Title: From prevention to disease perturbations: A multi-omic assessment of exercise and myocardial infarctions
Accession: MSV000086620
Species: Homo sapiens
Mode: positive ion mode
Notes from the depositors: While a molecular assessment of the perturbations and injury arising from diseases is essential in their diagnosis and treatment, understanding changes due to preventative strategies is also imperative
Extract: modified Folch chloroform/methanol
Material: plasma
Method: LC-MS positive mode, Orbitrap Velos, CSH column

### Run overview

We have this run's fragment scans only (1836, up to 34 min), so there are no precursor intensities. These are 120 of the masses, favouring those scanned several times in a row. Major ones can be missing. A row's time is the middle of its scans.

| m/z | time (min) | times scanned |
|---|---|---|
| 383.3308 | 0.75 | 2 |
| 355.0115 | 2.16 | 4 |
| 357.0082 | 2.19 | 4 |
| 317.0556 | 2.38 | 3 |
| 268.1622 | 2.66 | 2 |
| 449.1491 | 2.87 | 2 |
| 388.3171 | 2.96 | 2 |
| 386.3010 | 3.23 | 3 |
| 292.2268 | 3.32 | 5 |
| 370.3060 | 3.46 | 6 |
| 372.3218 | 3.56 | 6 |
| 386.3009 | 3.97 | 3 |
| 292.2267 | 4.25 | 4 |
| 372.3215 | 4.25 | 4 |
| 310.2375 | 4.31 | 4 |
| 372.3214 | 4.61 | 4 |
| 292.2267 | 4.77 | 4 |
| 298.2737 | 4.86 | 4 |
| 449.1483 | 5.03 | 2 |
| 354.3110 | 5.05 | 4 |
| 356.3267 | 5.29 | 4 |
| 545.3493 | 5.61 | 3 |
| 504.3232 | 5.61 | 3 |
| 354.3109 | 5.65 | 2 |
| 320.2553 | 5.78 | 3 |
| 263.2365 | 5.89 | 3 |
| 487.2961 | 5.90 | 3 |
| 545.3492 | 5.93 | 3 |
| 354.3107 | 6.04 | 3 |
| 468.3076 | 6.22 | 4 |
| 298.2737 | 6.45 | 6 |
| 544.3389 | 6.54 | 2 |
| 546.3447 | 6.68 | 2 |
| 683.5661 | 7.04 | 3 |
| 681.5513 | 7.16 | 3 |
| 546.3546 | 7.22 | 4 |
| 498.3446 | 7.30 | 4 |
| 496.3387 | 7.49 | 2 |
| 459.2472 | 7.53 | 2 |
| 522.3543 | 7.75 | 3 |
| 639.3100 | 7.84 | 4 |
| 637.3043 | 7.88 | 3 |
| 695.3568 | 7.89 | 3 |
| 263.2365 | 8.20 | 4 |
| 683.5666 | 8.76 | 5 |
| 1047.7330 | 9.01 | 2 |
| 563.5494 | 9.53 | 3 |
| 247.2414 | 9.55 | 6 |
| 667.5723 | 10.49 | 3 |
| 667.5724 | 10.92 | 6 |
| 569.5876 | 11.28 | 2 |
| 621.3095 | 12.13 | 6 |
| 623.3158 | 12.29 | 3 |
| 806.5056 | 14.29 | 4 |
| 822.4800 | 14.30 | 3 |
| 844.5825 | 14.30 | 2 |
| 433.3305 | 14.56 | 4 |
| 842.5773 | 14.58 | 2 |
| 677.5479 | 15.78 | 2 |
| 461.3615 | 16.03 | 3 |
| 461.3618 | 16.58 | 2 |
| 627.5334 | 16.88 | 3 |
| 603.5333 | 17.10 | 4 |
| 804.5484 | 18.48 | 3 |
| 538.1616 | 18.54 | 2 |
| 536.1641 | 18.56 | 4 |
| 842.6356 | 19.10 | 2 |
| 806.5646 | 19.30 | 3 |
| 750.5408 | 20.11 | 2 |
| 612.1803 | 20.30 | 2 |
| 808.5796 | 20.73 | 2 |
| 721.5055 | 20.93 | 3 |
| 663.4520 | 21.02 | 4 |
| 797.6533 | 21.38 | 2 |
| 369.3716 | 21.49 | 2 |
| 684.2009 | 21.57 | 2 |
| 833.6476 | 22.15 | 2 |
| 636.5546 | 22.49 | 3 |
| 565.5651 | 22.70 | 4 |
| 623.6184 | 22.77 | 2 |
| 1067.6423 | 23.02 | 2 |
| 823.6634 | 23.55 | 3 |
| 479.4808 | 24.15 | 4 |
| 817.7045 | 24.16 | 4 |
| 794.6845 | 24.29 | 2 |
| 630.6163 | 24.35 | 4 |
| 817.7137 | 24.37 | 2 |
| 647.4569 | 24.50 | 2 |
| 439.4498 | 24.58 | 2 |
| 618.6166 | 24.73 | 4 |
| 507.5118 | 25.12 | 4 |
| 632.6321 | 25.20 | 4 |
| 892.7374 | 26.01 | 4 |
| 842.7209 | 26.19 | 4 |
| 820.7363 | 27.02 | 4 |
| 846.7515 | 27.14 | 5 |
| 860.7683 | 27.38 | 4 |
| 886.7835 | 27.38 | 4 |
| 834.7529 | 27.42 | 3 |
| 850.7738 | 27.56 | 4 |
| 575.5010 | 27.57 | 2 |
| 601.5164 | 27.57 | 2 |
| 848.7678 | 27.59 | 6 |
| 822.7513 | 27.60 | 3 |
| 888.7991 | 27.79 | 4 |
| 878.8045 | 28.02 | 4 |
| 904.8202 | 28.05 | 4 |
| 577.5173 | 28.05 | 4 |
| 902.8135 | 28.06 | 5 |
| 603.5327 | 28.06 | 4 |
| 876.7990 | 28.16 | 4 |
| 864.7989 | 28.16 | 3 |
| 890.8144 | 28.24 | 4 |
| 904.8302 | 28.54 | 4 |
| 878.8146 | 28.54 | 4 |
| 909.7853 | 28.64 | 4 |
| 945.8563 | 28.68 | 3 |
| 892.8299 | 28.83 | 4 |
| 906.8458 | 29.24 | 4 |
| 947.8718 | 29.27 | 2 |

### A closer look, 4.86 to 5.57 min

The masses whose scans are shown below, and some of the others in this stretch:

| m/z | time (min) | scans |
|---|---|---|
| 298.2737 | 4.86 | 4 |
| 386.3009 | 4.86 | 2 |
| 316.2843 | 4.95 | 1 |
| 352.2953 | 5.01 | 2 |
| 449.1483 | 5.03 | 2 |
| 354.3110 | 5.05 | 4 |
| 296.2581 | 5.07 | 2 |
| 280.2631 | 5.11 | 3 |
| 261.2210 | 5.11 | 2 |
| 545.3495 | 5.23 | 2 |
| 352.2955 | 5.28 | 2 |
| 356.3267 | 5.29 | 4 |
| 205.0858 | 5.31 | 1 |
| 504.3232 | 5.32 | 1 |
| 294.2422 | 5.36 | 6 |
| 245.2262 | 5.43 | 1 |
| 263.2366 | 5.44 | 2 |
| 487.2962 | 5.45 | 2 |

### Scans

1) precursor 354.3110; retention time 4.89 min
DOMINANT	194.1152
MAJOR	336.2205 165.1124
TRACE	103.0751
Ion formula probably C20H40N3O2+. This scan alone may not settle the call. Much of the strong signal is not assigned to this ion.

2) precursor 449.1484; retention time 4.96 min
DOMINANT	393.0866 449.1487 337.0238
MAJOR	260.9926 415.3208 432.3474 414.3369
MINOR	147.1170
Losses from the precursor: C4H8 to 393.0866. Fragments with one fitting formula: 147.1170 C11H15+. Formula candidates: C20H25N4O6S+, score 0.25. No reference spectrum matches.

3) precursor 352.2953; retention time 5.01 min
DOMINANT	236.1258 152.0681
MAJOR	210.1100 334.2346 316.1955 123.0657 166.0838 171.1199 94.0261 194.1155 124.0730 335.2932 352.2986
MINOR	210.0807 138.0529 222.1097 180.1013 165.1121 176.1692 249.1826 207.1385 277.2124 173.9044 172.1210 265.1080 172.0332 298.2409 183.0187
Ion formula C20H38N3O2+; adduct and structure open. This scan alone may not settle the call.

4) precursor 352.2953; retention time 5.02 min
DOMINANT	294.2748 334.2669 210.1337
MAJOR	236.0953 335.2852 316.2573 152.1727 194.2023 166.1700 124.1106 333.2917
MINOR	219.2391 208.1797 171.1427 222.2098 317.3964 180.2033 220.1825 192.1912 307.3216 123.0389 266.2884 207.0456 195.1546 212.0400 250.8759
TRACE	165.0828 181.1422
Ion formula C20H38N3O2+; adduct and structure open. This scan alone may not settle the call. Much of the strong signal is not assigned to this ion.

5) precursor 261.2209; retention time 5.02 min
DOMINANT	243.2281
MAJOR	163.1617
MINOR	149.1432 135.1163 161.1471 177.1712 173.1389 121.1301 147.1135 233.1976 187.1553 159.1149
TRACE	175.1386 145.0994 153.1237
Ion formula C18H29O+; adduct and structure open. This scan alone may not settle the call. Much of the strong signal is not assigned to this ion.

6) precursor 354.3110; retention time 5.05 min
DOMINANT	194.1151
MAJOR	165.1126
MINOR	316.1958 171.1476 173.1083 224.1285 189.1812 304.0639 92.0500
Ion formula probably C20H40N3O2+. This scan alone may not settle the call. Much of the strong signal is not assigned to this ion.

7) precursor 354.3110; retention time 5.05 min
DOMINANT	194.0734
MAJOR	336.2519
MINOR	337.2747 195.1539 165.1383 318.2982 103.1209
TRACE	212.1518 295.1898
Ion formula probably C20H40N3O2+. This scan alone may not settle the call.

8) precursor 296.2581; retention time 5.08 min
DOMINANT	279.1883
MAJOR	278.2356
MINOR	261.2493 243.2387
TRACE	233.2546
Ion formula C18H34NO2+; adduct and structure open. This scan alone may not settle the call. Much of the strong signal is not assigned to this ion.

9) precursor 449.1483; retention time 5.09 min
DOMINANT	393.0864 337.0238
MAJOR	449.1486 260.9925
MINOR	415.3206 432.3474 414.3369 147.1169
Losses from the precursor: C4H8 to 393.0864. Fragments with one fitting formula: 147.1169 C11H15+. Formula candidates: C20H25N4O6S+, score 0.29; C19H31O8P2+, score 0.24. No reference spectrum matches.

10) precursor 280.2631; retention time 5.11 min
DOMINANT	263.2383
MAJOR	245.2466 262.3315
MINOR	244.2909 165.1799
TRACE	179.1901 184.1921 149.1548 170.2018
Ion formula C18H34NO+; adduct and structure open.

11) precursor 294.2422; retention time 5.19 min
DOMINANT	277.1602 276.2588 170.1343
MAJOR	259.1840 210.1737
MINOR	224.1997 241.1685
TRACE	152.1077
Ion formula probably C18H32NO2+. This scan alone may not settle the call. Much of the strong signal is not assigned to this ion.

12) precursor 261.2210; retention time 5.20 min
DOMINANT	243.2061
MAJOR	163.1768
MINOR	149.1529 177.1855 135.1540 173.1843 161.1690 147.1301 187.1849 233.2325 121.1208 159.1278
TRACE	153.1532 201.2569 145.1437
Ion formula C18H29O+; adduct and structure open. This scan alone may not settle the call. Much of the strong signal is not assigned to this ion.

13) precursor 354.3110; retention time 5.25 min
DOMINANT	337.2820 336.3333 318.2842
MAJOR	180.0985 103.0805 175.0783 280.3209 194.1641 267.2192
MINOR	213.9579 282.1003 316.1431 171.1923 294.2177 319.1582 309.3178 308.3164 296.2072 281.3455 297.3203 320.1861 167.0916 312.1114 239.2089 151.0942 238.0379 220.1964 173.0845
Reads as siloxane background ion. This scan alone may not settle the call.

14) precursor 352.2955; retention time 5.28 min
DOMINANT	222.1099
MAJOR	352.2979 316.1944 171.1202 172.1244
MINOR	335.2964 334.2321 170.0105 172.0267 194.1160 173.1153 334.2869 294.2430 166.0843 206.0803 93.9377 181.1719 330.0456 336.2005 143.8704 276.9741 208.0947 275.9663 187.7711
Ion formula probably C20H38N3O2+. This scan alone may not settle the call.

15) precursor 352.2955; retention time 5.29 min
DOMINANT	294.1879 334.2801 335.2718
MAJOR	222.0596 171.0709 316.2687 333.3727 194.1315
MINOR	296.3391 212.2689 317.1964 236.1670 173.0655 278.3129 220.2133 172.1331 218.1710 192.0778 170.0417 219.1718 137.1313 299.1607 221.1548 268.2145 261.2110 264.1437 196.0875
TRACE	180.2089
Ion formula probably C20H38N3O2+. This scan alone may not settle the call.

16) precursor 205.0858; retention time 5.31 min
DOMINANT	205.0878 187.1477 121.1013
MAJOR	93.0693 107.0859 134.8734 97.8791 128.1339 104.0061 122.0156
Ion formula probably C12H13O3+. This spectrum alone may not be enough to confirm it.

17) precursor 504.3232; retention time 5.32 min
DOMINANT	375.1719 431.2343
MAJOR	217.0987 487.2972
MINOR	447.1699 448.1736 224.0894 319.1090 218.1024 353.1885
Ion formula probably C29H47NO4P+.
Possible structures for C29H43O4P [M+NH4]+ (probability):
- CC(C)(C)c1cc2c(c(C(C)(C)C)c1)OP(=O)(O)Oc1c(cc(C(C)(C)C)cc1C(C)(C)C)C2: 47%
- none of these: 53%
Peak assignments:
- m/z 217.0987 C10H18O3P+
- m/z 319.1090 C17H20O4P+
- m/z 353.1885 C19H30O4P+
- m/z 375.1719 C21H28O4P+
- m/z 431.2343 C25H36O4P+ (C4H11N lost)
- m/z 487.2972 C29H44O4P+ (NH3 lost)

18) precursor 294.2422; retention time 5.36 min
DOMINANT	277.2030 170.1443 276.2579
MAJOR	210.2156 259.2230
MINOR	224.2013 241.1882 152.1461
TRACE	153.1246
Ion formula probably C18H32NO2+. Much of the strong signal is not assigned to this ion.

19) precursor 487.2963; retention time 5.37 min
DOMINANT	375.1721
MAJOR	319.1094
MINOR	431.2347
Tentatively CC(C)(C)c1cc2c(c(C(C)(C)C)c1)OP(=O)(O)Oc1c(cc(C(C)(C)C)cc1C(C)(C)C)C2 (C29H43O4P, [M+H]+).
Possible structures for C29H43O4P [M+H]+ (probability):
- CC(C)(C)c1cc2c(c(C(C)(C)C)c1)OP(=O)(O)Oc1c(cc(C(C)(C)C)cc1C(C)(C)C)C2: 54%
- CC(C)(C)c1ccc2c(C(C)(C)C)c1Cc1c(C(C)(C)C)ccc(c1C(C)(C)C)OP(=O)(O)O2: 4%
- COP1(=O)Oc2c(cc(C(C)(C)C)cc2C(C)(C)C)-c2cc(C(C)(C)C)cc(C(C)(C)C)c2O1: 4%
- CC(C)(C)c1cc2c(c(C(C)(C)C)c1)Cc1c(cc(C(C)(C)C)cc1C(C)(C)C)OP(=O)(O)O2: 4%
- none of these: 34%
Peak assignments:
- m/z 319.1094 C17H20O4P+
- m/z 375.1721 C21H28O4P+
- m/z 431.2347 C25H36O4P+ (C4H8 lost)

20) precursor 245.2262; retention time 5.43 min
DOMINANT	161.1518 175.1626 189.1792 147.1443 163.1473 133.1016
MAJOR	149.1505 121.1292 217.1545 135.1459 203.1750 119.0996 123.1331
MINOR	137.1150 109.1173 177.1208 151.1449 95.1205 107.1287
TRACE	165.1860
Ion formula C18H29+; adduct and structure open. Possibly formed in the source. Much of the strong signal is not assigned to this ion.

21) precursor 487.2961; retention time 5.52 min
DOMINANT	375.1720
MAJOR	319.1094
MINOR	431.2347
Tentatively CC(C)(C)c1cc2c(c(C(C)(C)C)c1)OP(=O)(O)Oc1c(cc(C(C)(C)C)cc1C(C)(C)C)C2 (C29H43O4P, [M+H]+).
Possible structures for C29H43O4P [M+H]+ (probability):
- CC(C)(C)c1cc2c(c(C(C)(C)C)c1)OP(=O)(O)Oc1c(cc(C(C)(C)C)cc1C(C)(C)C)C2: 54%
- CC(C)(C)c1ccc2c(C(C)(C)C)c1Cc1c(C(C)(C)C)ccc(c1C(C)(C)C)OP(=O)(O)O2: 4%
- COP1(=O)Oc2c(cc(C(C)(C)C)cc2C(C)(C)C)-c2cc(C(C)(C)C)cc(C(C)(C)C)c2O1: 4%
- CC(C)(C)c1cc2c(c(C(C)(C)C)c1)Cc1c(cc(C(C)(C)C)cc1C(C)(C)C)OP(=O)(O)O2: 4%
- none of these: 34%
Peak assignments:
- m/z 319.1094 C17H20O4P+
- m/z 375.1720 C21H28O4P+
- m/z 431.2347 C25H36O4P+ (C4H8 lost)

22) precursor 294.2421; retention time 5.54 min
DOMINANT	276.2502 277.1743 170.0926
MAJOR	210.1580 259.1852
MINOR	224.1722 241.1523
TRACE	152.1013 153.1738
Ion formula C18H32NO2+; adduct and structure open. This scan alone may not settle the call. Much of the strong signal is not assigned to this ion.

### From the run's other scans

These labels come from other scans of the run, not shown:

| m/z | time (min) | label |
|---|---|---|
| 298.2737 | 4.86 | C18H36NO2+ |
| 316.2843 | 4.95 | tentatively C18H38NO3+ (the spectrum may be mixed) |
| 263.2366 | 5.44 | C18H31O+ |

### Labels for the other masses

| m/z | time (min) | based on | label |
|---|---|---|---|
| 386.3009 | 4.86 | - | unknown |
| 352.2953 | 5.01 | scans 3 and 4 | probably C20H38N3O2+ |
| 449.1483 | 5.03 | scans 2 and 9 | unknown |
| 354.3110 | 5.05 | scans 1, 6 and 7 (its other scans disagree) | tentatively C20H40N3O2+ (the spectrum may be mixed) |
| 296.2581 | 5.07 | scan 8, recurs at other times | probably C18H34NO2+ (the spectrum may be mixed) (perhaps background, or a peak's tail) |
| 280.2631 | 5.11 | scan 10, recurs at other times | probably C18H34NO+ (perhaps background, or a peak's tail) |
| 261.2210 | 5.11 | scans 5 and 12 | probably C18H29O+ (the spectrum may be mixed) |
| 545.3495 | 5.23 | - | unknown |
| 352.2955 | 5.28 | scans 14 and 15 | tentatively C20H38N3O2+ |
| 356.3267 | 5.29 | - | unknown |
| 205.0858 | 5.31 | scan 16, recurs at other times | tentatively C12H13O3+ (perhaps background, or a peak's tail) |
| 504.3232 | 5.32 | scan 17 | tentatively C29H47NO4P+ |
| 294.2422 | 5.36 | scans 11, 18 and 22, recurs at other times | tentatively C18H32NO2+ (the spectrum may be mixed) (perhaps background, or a peak's tail) |
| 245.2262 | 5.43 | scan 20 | probably C18H29+ (the spectrum may be mixed) |
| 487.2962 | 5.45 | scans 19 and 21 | tentatively CC(C)(C)c1cc2c(c(C(C)(C)C)c1)OP(=O)(O)Oc1c(cc(C(C)(C)C)cc1C(C)(C)C)C2, C29H43O4P [M+H]+, usually a lab contaminant |